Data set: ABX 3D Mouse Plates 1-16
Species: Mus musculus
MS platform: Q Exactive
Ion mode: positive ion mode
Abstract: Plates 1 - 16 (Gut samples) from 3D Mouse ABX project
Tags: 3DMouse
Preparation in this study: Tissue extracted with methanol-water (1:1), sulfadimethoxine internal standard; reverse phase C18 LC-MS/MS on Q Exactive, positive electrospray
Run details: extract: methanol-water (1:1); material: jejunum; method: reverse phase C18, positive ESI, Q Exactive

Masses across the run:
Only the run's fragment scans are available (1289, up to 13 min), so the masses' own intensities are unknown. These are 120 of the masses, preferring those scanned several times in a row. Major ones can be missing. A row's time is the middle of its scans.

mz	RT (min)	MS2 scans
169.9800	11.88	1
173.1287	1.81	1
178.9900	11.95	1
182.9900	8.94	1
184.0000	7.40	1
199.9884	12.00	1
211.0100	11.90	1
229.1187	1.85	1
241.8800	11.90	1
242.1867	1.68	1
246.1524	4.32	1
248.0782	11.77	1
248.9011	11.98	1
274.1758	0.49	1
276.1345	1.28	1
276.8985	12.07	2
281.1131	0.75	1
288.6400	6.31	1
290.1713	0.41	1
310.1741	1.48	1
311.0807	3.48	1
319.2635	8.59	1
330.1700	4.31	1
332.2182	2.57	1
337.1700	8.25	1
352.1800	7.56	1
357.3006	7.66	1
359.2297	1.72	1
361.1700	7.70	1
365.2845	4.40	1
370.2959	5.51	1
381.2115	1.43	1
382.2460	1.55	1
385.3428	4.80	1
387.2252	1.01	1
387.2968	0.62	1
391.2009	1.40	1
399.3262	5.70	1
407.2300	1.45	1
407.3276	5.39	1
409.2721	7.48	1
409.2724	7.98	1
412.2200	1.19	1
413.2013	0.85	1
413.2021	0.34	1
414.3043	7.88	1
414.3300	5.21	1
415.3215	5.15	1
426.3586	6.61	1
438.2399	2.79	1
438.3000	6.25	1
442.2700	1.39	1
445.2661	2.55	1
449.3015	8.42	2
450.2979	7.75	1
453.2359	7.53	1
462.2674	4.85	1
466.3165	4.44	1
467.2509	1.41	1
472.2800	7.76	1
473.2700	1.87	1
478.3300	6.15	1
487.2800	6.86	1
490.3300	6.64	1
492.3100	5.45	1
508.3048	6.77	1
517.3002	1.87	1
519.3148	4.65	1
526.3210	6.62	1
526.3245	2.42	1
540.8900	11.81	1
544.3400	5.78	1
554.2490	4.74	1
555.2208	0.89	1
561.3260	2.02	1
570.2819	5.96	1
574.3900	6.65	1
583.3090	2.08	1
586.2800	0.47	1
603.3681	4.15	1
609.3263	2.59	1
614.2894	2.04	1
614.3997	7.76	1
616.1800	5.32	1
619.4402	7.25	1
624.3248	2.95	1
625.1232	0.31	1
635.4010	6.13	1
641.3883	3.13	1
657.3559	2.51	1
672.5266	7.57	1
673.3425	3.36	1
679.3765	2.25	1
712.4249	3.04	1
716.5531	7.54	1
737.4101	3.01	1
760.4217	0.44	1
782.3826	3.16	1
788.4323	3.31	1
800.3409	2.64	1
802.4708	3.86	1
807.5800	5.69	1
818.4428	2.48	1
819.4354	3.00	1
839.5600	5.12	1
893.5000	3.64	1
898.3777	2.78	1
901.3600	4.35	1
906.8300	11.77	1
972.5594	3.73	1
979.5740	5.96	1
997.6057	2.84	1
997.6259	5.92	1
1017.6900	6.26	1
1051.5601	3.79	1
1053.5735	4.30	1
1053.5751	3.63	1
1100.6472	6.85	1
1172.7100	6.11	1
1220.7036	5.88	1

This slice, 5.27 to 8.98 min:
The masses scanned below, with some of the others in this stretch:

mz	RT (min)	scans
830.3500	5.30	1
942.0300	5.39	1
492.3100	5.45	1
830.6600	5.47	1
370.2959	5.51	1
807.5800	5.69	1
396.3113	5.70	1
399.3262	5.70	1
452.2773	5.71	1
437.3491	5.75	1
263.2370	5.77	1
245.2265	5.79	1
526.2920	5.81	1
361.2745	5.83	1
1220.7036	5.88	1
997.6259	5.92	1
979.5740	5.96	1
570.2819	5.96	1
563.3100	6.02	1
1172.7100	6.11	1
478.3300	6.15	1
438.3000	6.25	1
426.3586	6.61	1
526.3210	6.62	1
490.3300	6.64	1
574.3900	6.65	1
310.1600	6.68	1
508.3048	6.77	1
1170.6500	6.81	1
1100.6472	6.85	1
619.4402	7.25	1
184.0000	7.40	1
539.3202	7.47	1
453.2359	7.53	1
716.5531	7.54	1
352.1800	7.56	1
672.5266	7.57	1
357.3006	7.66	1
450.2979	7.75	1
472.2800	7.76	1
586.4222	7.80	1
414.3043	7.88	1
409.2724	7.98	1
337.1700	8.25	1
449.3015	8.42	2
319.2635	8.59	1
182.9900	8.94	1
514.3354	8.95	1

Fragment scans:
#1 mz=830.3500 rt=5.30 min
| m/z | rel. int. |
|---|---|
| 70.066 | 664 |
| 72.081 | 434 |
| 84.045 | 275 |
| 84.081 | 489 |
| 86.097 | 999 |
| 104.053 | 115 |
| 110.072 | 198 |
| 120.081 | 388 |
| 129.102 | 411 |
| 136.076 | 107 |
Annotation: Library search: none. No confident formula. Small ions: 136.076 C8H10NO+, 120.081 C8H10N+, 110.072 C5H8N3+, 86.097 C5H12N+, 84.081 C5H10N+, 84.045 C4H6NO+, 72.081 C4H10N+, 70.066 C4H8N+.

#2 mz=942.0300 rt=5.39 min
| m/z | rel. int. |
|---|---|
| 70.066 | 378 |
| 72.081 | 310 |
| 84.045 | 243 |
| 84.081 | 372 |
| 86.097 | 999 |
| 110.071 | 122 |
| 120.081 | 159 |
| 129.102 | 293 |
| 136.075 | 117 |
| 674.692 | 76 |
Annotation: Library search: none. No confident formula. Small ions: 120.081 C8H10N+, 110.071 C5H8N3+, 86.097 C5H12N+, 84.081 C5H10N+, 84.045 C4H6NO+, 72.081 C4H10N+, 70.066 C4H8N+.

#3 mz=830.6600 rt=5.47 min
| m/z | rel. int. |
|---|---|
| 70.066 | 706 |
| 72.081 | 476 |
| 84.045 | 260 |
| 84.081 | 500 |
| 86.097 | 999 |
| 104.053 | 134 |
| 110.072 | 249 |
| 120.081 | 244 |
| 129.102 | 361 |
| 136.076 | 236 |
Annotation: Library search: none. No confident formula. Small ions: 136.076 C8H10NO+, 120.081 C8H10N+, 110.072 C5H8N3+, 86.097 C5H12N+, 84.081 C5H10N+, 84.045 C4H6NO+, 72.081 C4H10N+, 70.066 C4H8N+.

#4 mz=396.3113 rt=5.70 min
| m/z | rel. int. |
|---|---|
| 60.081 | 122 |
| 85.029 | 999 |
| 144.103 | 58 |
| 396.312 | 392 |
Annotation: Ion formula C23H42NO4+; adduct and structure open. (p = 1.00). Class: Fatty Acyls.
Annotated peaks: m/z 60.081 C3H10N+; m/z 85.029 C4H5O2+; m/z 144.103 C7H14NO2+; m/z 396.312 precursor

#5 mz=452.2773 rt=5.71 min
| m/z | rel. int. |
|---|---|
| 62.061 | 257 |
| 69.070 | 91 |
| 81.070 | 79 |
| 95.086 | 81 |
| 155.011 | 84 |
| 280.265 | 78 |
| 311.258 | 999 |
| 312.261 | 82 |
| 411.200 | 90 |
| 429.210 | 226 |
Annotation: lysophosphatidylethanolamine; LPE 16:1; C21H42NO7P; [M+H]+.
Annotated peaks: m/z 62.061 C2H8NO+; m/z 69.070 C5H9+; m/z 81.070 C6H9+; m/z 95.086 C7H11+; m/z 155.011 C3H8O5P+; m/z 280.265 C18H34NO+ (loss of C3H9O6P); m/z 311.258 C19H35O3+ (loss of C2H8NO4P)

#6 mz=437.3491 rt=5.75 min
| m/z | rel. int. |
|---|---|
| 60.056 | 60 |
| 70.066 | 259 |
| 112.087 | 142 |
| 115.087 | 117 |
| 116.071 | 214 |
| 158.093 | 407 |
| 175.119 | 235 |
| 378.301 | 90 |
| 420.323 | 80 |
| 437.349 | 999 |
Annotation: C24H45N4O3+; most likely C24H44N4O3 as [M+H]+. No structure assigned. (p = 0.99). Class: Carboxylic acids and derivatives.
Annotated peaks: m/z 70.066 C4H8N+; m/z 112.087 C5H10N3+; m/z 115.087 C5H11N2O+; m/z 116.071 C5H10NO2+; m/z 158.093 C6H12N3O2+; m/z 175.119 C6H15N4O2+; m/z 378.301 C23H40NO3+ (loss of CH5N3); m/z 420.323 C24H42N3O3+ (loss of NH3); m/z 437.349 precursor

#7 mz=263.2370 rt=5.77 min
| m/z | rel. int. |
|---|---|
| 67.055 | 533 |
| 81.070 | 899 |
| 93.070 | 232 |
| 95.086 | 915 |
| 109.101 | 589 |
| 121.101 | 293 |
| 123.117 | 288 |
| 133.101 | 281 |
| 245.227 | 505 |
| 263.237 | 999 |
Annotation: Ion formula C18H31O+; adduct and structure open. (p = 1.00). Class: Fatty Acyls.
Annotated peaks: m/z 67.055 C5H7+ (loss of C13H24O); m/z 81.070 C6H9+ (loss of C12H22O); m/z 93.070 C7H9+ (loss of C11H22O); m/z 95.086 C7H11+ (loss of C11H20O); m/z 109.101 C8H13+ (loss of C10H18O); m/z 121.101 C9H13+ (loss of C9H18O); m/z 123.117 C9H15+ (loss of C9H16O); m/z 133.101 C10H13+ (loss of C8H18O); m/z 245.227 C18H29+ (loss of H2O); m/z 263.237 precursor

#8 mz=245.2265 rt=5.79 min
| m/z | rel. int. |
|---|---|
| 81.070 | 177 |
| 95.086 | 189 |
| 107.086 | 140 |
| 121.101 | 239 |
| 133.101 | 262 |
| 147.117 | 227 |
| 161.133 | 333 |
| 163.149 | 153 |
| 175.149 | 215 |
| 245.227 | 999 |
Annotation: Ion formula C18H29+; adduct and structure open. (p = 1.00).
Annotated peaks: m/z 81.070 C6H9+ (loss of C12H20); m/z 95.086 C7H11+ (loss of C11H18); m/z 107.086 C8H11+ (loss of C10H18); m/z 121.101 C9H13+ (loss of C9H16); m/z 133.101 C10H13+ (loss of C8H16); m/z 147.117 C11H15+ (loss of C7H14); m/z 161.133 C12H17+ (loss of C6H12); m/z 163.149 C12H19+ (loss of C6H10); m/z 175.149 C13H19+ (loss of C5H10); m/z 245.227 precursor

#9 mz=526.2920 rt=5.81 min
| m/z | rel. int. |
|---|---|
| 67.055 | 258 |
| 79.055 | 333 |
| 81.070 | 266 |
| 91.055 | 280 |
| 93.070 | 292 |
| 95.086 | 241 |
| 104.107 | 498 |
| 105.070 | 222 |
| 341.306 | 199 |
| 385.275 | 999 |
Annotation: Ion formula C27H45NO7P+; adduct and structure open. (p = 0.97). Class: Glycerophospholipids.
Annotated peaks: m/z 67.055 C5H7+; m/z 79.055 C6H7+; m/z 81.070 C6H9+; m/z 91.055 C7H7+; m/z 93.070 C7H9+; m/z 95.086 C7H11+; m/z 104.107 C5H14NO+; m/z 105.070 C8H9+; m/z 341.306 C21H41O3+ (loss of C6H4NO4P); m/z 385.275 C25H37O3+ (loss of C2H8NO4P)

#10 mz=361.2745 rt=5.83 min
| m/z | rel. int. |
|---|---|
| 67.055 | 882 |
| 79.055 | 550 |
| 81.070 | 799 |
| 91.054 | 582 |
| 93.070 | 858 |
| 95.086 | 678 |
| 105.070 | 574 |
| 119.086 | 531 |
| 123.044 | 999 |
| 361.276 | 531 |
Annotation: Ion formula C23H37O3+; adduct and structure open. (p = 0.99).
Annotated peaks: m/z 67.055 C5H7+; m/z 79.055 C6H7+; m/z 81.070 C6H9+; m/z 91.054 C7H7+; m/z 93.070 C7H9+; m/z 95.086 C7H11+; m/z 105.070 C8H9+; m/z 119.086 C9H11+; m/z 123.044 C7H7O2+; m/z 361.276 precursor

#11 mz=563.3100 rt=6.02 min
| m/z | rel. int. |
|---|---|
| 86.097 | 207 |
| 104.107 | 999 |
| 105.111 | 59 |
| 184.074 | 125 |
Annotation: Best ion formula, uncertain: C26H48N2O9P+. Another ion of the same compound would help confirm this. (p = 0.57).
Annotated peaks: m/z 86.097 C5H12N+; m/z 104.107 C5H14NO+; m/z 184.074 C5H15NO4P+

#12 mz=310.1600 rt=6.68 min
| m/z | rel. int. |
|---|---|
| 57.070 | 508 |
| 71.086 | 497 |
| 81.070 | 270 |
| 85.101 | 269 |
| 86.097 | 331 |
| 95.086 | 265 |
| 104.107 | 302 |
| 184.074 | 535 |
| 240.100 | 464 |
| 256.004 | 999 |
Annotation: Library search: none. No confident formula. Small ions: 104.107 C5H14NO+, 95.086 C7H11+, 86.097 C5H12N+, 85.101 C6H13+, 81.070 C6H9+, 71.086 C5H11+, 57.070 C4H9+.

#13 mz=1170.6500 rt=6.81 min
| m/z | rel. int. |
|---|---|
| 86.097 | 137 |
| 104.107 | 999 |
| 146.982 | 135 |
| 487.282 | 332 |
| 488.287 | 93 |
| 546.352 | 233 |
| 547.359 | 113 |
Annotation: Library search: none. No confident formula. Small ions: 104.107 C5H14NO+, 86.097 C5H12N+.

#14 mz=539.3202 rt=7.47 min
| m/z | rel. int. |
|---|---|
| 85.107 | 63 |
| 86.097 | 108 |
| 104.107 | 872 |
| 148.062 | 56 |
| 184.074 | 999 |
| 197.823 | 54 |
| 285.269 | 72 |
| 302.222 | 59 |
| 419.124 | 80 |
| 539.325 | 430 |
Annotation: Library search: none. No confident formula. Small ions: 148.062 C6H6N5+, 104.107 C5H14NO+, 86.097 C5H12N+.

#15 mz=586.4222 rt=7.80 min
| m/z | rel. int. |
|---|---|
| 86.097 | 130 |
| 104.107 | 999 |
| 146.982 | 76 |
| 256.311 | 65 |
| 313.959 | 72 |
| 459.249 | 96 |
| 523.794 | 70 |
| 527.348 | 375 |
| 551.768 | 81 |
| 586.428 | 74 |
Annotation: Likely the lipid LPC O-22:1 (C30H62NO6P, [M+Na]+). (p = 0.85).
Annotated peaks: m/z 86.097 C5H12N+; m/z 104.107 C5H14NO+; m/z 146.982 C2H5NaO4P+; m/z 527.348 C27H53NaO6P+ (loss of C3H9N); m/z 586.428 precursor

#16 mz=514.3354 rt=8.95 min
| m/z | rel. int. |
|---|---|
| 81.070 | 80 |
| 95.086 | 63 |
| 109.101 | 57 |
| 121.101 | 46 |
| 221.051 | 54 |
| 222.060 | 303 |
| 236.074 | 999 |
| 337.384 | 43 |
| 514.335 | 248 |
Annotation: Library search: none. Candidate ion formulas, none certain: C31H48NO3S+, score 0.24. Small ions: 109.101 C8H13+, 95.086 C7H11+, 81.070 C6H9+.

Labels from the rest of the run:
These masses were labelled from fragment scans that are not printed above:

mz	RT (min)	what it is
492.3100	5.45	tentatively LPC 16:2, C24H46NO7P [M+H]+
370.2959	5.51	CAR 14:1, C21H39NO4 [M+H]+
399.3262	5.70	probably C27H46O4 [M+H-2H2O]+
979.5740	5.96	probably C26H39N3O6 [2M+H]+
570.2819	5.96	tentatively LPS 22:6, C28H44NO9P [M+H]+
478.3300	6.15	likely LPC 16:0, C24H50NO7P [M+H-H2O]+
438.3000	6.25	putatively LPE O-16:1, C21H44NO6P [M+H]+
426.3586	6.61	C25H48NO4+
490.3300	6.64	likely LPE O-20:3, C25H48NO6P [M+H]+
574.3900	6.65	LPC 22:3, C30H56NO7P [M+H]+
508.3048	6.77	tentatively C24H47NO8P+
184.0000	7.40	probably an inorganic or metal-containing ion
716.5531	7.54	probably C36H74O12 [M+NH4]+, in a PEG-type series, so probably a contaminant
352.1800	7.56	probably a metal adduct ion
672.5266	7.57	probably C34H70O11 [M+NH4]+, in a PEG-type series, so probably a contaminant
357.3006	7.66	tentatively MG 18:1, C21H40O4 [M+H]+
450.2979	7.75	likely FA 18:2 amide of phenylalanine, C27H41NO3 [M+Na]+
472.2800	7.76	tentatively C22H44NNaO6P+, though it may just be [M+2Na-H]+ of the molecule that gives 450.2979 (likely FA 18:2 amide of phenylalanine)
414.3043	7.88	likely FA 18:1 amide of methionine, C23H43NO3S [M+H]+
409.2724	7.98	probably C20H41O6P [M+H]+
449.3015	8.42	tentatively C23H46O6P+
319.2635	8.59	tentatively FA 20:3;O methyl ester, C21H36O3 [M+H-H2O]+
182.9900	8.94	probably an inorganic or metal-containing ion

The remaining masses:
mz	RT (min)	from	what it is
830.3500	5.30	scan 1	unknown
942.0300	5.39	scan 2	unknown
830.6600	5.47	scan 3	unknown
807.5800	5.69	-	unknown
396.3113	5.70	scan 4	C23H42NO4+
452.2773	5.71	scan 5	LPE 16:1, C21H42NO7P [M+H]+
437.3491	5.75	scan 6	probably C24H44N4O3 [M+H]+
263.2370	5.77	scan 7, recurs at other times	C18H31O+ (perhaps background, or a peak's tail)
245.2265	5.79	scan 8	C18H29+
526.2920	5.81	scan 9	C27H45NO7P+
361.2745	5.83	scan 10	C23H37O3+
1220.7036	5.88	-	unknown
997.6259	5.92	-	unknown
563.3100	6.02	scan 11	tentatively C26H48N2O9P+
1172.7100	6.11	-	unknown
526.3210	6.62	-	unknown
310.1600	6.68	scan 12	unknown
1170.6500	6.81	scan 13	unknown
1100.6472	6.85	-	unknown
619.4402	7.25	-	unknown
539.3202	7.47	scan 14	unknown
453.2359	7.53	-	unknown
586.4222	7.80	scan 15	likely LPC O-22:1, C30H62NO6P [M+Na]+
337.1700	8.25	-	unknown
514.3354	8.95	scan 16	unknown